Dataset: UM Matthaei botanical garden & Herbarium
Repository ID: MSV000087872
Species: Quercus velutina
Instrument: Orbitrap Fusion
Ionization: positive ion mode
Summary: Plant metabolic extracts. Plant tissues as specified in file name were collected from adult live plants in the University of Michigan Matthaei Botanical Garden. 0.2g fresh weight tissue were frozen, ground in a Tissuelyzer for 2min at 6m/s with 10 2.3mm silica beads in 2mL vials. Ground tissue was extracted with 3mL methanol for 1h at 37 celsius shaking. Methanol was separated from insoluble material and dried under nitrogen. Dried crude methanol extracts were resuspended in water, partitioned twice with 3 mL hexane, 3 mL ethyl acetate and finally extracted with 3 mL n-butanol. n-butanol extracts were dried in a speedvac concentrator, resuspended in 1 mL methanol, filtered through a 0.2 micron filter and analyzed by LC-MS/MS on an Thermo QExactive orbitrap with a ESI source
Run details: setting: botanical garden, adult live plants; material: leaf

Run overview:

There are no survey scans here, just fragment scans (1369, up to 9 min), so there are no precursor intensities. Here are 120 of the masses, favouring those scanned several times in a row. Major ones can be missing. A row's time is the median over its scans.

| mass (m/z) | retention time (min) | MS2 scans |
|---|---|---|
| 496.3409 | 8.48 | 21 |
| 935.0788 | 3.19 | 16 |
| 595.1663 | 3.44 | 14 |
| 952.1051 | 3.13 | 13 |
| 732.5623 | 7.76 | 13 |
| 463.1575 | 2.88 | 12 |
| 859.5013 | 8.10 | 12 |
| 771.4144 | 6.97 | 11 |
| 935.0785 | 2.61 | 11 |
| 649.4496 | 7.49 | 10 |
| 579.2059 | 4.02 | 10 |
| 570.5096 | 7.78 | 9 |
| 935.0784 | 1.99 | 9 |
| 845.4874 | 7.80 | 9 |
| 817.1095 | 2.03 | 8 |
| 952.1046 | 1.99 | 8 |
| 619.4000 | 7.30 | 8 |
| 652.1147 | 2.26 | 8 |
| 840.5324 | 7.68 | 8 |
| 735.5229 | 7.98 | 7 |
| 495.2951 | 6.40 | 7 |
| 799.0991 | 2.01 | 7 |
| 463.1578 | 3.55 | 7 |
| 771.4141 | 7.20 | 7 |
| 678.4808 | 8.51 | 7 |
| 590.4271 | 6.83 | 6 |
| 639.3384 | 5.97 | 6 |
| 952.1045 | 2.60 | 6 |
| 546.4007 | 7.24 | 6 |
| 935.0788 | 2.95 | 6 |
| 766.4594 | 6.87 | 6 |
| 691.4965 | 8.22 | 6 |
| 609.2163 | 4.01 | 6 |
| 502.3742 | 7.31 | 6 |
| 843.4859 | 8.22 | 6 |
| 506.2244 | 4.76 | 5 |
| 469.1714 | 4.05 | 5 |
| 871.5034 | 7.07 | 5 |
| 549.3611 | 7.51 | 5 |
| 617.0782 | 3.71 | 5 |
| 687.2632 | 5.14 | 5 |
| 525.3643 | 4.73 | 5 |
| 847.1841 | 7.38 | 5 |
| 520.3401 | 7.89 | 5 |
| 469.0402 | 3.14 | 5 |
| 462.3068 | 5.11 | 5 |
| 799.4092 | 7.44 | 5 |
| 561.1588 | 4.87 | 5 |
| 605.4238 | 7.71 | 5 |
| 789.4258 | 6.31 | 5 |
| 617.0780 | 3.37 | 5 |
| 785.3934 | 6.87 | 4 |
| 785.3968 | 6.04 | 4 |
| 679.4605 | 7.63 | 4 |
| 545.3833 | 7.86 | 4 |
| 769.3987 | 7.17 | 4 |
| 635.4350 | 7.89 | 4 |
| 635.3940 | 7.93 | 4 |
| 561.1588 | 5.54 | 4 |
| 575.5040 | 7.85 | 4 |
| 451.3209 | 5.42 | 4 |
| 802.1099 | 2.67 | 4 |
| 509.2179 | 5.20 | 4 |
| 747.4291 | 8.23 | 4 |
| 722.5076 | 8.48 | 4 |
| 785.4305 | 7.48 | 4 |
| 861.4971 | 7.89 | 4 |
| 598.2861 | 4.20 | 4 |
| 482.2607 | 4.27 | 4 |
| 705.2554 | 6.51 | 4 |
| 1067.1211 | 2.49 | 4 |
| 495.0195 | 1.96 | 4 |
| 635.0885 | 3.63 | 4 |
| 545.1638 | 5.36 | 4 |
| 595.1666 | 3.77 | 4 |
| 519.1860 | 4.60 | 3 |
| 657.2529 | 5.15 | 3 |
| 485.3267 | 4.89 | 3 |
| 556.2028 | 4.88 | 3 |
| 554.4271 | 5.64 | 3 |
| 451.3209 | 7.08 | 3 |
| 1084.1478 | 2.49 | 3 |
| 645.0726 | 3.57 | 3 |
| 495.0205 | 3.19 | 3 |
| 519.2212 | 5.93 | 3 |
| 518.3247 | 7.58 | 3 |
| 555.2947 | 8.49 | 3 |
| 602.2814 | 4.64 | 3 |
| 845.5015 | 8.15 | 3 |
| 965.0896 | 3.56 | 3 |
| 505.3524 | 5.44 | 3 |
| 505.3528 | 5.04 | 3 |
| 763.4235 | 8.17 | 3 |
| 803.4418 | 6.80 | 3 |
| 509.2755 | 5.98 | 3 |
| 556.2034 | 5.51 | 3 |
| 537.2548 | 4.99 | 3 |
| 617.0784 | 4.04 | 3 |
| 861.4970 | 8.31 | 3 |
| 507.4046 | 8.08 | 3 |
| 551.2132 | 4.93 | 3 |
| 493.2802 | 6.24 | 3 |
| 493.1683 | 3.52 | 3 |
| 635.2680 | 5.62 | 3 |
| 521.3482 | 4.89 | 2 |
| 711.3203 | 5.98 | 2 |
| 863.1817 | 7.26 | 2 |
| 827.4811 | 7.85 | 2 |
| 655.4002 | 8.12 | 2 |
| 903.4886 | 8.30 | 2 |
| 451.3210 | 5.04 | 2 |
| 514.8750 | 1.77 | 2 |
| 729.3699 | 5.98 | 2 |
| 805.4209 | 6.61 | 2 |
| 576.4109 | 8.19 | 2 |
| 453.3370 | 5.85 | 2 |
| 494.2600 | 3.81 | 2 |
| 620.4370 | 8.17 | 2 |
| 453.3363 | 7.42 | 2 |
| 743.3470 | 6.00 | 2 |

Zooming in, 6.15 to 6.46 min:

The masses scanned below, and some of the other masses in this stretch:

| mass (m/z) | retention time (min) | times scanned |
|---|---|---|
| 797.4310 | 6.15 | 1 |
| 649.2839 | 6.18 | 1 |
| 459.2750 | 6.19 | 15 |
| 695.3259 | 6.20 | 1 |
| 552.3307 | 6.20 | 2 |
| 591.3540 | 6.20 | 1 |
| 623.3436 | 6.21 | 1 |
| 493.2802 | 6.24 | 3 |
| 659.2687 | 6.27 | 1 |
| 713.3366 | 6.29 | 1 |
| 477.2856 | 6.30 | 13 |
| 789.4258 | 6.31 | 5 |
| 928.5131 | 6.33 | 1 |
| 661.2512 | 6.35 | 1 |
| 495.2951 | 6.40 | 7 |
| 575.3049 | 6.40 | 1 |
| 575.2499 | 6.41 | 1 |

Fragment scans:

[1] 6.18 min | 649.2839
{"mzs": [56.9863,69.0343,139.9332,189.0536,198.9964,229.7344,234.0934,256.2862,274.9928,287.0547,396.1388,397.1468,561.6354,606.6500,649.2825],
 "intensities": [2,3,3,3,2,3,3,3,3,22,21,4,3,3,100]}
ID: Ion C31H46NaO13+, likely [M+Na]+ of C31H46O13; structure open. Another ion of the same compound would help confirm this.

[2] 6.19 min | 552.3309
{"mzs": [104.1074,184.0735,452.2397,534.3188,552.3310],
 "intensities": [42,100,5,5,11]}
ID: Tentatively the lipid LPC 18:2;O2 (C26H50NO9P, [M+H]+).

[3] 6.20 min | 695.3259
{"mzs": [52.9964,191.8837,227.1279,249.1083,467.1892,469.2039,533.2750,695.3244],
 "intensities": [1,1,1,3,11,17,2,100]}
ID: Tentative composition C33H52NaO14+.

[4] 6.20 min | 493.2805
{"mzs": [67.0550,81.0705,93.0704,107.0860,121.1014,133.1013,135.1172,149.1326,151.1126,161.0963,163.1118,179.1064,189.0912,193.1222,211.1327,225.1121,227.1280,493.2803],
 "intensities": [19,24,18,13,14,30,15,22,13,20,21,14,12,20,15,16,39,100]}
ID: Tentative composition C27H41O8+.

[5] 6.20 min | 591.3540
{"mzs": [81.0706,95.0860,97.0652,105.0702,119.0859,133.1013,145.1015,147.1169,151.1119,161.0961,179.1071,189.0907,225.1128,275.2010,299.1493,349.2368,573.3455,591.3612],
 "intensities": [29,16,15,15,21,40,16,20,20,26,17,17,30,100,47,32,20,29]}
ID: Mass differences fit H2O to 573.3455. Tentative composition C33H51O9+.

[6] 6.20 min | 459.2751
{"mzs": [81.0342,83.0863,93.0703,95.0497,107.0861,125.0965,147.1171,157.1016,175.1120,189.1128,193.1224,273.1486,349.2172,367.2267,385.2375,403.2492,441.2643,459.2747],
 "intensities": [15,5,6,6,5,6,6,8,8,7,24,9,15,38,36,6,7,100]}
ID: The ion is C27H39O6+.

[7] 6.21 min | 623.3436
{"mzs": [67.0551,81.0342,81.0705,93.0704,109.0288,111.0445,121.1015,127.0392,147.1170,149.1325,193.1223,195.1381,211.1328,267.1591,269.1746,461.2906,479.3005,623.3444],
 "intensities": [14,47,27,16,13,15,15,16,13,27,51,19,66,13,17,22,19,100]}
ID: Mass differences fit C6H10O5 to 461.2906. Tentative composition C33H51O11+.

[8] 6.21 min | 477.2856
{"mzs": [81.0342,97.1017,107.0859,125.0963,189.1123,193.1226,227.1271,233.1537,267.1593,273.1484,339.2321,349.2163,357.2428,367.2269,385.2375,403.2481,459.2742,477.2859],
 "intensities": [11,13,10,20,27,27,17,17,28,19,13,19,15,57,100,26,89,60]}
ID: The ion is C27H41O7+.

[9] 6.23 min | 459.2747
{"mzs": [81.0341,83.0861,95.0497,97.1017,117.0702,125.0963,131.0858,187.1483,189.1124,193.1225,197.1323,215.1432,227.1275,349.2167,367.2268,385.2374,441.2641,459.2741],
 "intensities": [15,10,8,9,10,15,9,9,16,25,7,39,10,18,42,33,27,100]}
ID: The ion is C27H39O6+.

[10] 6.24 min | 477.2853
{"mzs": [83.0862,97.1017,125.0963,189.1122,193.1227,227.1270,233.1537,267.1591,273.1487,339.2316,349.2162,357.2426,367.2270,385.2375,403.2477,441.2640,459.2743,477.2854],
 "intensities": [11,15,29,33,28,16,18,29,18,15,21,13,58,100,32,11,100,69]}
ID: The ion is C27H41O7+.

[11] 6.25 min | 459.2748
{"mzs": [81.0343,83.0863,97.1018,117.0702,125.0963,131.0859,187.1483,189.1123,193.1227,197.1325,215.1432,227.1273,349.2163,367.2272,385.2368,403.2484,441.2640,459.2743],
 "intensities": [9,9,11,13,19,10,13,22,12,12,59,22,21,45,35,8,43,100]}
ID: The ion is C27H39O6+.

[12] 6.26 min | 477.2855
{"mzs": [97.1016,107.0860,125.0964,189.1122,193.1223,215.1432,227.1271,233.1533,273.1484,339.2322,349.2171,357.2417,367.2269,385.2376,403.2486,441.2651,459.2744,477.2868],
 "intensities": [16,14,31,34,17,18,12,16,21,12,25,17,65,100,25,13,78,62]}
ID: The ion is C27H41O7+.

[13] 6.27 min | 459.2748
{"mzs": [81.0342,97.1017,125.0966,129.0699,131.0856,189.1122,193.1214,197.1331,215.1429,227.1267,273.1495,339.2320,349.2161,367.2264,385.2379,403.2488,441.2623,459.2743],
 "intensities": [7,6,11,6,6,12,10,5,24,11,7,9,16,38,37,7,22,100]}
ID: The ion is C27H39O6+.

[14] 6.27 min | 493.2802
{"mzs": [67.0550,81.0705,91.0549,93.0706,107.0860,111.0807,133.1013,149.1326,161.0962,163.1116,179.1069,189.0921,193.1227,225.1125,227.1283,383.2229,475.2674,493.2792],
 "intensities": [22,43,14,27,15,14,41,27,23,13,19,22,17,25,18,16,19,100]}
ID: Tentative composition C27H41O8+.

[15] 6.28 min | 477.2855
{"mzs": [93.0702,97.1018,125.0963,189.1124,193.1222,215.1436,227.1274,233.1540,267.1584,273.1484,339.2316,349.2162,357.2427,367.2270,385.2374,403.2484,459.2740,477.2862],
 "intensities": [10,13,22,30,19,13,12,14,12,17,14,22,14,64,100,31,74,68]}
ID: The ion is C27H41O7+.

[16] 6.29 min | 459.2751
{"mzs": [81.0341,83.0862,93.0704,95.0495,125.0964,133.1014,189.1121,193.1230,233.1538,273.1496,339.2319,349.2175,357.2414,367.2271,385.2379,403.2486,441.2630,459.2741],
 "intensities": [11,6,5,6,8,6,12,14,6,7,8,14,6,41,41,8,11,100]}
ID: The ion is C27H39O6+.

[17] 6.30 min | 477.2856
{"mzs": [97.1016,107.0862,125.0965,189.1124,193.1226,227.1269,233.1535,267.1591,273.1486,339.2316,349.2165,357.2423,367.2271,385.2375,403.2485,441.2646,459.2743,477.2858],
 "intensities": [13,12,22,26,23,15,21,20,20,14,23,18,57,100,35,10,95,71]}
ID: The ion is C27H41O7+.

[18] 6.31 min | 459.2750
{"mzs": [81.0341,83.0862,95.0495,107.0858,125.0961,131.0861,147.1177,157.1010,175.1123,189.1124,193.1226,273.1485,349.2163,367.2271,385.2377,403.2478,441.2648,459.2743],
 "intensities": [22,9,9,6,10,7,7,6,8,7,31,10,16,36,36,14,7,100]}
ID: The ion is C27H39O6+.

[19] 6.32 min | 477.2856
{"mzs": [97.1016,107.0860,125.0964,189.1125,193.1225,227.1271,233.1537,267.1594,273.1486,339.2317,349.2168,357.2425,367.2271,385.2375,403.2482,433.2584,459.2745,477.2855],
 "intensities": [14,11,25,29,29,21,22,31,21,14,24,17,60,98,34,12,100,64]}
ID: The ion is C27H41O7+.

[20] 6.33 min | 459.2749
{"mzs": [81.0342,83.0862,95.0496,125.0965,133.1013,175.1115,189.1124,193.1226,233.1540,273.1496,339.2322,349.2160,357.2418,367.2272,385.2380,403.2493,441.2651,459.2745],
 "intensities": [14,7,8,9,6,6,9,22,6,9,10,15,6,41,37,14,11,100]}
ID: The ion is C27H39O6+.

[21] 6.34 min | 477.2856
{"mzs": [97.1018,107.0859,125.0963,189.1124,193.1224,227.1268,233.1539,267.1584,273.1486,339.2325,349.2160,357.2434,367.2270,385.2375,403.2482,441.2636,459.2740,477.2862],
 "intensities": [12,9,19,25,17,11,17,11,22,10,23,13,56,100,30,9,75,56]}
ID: The ion is C27H41O7+.

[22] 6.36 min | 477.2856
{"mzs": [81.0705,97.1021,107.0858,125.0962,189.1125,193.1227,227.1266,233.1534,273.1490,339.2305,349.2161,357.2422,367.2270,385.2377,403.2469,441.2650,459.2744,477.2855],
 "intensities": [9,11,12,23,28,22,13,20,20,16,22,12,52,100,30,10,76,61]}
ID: The ion is C27H41O7+.

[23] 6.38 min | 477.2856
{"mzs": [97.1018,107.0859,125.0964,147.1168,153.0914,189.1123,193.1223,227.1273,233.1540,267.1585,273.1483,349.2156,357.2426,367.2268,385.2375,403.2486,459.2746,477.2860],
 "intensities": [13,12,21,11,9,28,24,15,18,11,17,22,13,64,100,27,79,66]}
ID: The ion is C27H41O7+.

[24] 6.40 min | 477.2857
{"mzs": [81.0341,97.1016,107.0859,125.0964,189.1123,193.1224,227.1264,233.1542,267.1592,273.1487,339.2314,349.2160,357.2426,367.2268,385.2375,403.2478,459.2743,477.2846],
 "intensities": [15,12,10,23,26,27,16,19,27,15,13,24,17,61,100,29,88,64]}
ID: The ion is C27H41O7+.

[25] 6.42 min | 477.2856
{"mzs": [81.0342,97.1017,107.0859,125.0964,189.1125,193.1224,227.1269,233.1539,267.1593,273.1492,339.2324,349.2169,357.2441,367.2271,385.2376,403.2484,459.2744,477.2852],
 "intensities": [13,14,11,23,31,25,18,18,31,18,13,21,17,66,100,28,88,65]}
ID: The ion is C27H41O7+.

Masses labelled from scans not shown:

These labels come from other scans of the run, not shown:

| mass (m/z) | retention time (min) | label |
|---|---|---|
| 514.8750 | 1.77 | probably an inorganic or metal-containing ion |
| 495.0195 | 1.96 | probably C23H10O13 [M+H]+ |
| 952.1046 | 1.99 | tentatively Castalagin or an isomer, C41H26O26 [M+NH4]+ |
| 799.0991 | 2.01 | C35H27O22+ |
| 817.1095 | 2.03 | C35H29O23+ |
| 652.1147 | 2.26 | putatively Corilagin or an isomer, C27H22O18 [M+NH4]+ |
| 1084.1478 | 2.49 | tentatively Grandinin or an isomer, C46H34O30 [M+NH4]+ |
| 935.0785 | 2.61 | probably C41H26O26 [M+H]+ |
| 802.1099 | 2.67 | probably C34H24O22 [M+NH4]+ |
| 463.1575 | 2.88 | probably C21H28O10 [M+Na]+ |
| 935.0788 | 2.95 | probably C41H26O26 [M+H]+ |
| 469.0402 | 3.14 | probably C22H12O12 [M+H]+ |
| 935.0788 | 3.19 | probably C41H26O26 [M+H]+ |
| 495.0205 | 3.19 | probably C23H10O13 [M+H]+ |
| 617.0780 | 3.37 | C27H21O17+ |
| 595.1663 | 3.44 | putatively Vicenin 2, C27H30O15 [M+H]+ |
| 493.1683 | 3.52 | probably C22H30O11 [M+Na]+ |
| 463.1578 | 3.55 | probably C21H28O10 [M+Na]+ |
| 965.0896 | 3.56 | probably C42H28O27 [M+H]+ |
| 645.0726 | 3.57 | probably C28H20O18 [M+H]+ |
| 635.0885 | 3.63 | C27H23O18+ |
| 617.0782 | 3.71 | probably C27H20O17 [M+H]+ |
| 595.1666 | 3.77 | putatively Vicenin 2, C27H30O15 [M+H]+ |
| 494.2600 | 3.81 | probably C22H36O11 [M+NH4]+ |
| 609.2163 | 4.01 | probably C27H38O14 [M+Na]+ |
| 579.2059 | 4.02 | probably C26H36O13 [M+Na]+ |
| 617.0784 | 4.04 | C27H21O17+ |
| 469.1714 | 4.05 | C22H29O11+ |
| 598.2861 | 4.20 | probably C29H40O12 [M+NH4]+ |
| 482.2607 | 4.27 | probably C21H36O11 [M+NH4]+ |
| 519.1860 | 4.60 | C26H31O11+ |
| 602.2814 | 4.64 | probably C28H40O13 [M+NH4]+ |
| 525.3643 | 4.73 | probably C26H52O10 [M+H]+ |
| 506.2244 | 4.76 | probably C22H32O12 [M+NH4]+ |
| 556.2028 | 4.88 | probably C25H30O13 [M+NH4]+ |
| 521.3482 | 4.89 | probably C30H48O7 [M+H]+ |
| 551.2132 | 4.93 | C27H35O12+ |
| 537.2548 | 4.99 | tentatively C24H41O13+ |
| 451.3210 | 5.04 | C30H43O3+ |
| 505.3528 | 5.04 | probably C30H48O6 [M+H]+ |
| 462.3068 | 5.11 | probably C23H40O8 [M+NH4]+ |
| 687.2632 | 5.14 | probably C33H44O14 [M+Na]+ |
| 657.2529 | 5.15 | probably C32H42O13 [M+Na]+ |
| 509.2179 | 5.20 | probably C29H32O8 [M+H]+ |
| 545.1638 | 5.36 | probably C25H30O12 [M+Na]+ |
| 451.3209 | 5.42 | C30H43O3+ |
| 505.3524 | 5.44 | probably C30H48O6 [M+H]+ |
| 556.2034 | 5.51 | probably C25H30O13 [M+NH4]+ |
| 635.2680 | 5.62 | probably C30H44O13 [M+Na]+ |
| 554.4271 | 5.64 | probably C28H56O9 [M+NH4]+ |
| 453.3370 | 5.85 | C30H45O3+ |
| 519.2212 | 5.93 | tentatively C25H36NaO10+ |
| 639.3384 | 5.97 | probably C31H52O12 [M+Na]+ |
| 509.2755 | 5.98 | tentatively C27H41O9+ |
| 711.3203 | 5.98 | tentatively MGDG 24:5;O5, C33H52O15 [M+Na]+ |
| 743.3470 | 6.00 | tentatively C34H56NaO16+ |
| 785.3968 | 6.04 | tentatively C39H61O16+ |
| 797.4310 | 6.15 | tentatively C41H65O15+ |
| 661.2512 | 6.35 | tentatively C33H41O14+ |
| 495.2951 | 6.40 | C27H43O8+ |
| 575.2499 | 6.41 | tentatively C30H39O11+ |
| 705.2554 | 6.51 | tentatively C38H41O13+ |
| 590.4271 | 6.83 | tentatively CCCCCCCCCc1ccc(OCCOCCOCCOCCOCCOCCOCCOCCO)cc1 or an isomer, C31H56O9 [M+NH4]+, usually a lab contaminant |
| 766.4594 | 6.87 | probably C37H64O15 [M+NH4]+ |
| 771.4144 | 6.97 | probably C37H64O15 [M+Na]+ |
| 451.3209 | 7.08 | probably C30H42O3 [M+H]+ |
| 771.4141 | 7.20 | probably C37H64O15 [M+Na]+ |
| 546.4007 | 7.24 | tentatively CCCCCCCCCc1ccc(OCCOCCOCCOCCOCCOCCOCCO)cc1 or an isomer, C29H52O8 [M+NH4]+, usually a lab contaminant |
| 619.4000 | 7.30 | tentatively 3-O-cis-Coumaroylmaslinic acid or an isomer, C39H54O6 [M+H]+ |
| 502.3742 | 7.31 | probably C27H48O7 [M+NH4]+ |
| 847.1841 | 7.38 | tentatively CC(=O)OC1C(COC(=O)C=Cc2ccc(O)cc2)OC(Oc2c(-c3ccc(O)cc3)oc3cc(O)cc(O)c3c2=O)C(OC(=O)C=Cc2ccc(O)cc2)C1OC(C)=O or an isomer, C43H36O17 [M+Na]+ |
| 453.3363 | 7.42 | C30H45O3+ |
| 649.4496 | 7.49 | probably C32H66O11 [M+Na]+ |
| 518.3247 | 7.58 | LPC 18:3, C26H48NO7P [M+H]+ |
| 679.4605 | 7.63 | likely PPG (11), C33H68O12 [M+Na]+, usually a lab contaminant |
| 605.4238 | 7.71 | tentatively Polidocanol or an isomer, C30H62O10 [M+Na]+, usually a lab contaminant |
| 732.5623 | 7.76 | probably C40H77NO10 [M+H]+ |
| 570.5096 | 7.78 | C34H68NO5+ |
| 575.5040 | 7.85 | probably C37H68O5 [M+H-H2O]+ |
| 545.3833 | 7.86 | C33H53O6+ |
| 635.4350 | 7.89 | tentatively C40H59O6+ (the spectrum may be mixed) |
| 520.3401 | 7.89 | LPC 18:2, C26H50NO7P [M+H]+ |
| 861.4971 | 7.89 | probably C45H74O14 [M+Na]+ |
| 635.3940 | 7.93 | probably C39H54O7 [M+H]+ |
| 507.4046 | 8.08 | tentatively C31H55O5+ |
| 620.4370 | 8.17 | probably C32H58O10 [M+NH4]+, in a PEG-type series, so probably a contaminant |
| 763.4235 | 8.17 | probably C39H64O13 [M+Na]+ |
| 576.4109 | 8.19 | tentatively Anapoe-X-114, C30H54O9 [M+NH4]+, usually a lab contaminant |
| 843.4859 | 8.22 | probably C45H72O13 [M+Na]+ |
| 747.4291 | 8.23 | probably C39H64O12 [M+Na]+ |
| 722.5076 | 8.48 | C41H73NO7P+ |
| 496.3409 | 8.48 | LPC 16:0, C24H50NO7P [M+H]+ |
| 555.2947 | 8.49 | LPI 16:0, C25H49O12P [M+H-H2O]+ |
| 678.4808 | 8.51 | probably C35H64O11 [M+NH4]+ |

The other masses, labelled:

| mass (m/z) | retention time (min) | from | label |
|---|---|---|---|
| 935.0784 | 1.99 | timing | probably [M+H]+ of the molecule that gives 952.1046 (tentatively Castalagin or an isomer) |
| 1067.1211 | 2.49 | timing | probably [M+H]+ of the molecule that gives 1084.1478 (tentatively Grandinin or an isomer) |
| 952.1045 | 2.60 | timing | probably [M+NH4]+ of the molecule that gives 935.0785 (C41H26O26) |
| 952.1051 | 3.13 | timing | probably [M+NH4]+ of the molecule that gives 935.0788 (C41H26O26) |
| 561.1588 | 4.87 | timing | probably [M+Na]+ of the molecule that gives 556.2028 (C25H30O13) |
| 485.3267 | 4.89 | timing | probably [M+H-2H2O]+ of the molecule that gives 521.3482 (C30H48O7) |
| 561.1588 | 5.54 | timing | probably [M+Na]+ of the molecule that gives 556.2034 (C25H30O13) |
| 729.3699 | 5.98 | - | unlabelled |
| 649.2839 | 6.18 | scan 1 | probably C31H46O13 [M+Na]+ |
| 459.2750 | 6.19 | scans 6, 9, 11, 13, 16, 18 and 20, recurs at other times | C27H39O6+ (perhaps background, or a peak's tail) |
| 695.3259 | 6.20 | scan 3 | tentatively C33H52NaO14+ |
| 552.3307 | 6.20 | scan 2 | tentatively LPC 18:2;O2, C26H50NO9P [M+H]+ |
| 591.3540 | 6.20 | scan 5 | tentatively C33H51O9+ |
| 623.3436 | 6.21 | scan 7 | tentatively C33H51O11+ |
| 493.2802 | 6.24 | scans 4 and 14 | tentatively C27H41O8+ |
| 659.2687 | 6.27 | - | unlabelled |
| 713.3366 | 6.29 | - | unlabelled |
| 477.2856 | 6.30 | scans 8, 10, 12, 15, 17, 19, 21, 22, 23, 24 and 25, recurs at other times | C27H41O7+ (perhaps background, or a peak's tail) |
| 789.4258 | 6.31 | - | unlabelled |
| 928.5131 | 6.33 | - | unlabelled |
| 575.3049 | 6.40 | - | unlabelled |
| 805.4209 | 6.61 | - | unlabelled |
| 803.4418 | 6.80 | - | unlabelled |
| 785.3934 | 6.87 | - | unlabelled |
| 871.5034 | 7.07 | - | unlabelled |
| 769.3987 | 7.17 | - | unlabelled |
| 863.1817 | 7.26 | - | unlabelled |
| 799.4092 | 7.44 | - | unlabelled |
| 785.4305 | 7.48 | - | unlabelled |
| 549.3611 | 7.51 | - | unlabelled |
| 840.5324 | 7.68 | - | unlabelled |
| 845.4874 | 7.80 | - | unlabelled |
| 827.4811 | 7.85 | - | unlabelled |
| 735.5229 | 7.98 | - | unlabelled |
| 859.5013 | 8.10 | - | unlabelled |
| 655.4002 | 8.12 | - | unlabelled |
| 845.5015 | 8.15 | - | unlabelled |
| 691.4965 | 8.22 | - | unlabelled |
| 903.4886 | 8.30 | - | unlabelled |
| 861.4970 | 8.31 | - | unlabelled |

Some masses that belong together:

- At 1.99 min, 2 masses probably come from one molecule, tentatively Castalagin or an isomer (C41H26O26): 952.1046 [M+NH4]+ and 935.0784 [M+H]+.
- At 2.49 min, 2 masses probably come from one molecule, tentatively Grandinin or an isomer (C46H34O30): 1084.1478 [M+NH4]+ and 1067.1211 [M+H]+.
- At 2.61 min, 2 masses probably come from one molecule, C41H26O26: 935.0785 [M+H]+ and 952.1045 [M+NH4]+.
- At 3.19 min, 2 masses probably come from one molecule, C41H26O26: 935.0788 [M+H]+ and 952.1051 [M+NH4]+.
- At 4.88 min, 2 masses probably come from one molecule, C25H30O13: 556.2028 [M+NH4]+ and 561.1588 [M+Na]+.
- At 4.89 min, 2 masses probably come from one molecule, C30H48O7: 521.3482 [M+H]+ and 485.3267 [M+H-2H2O]+.
- At 5.51 min, 2 masses probably come from one molecule, C25H30O13: 556.2034 [M+NH4]+ and 561.1588 [M+Na]+.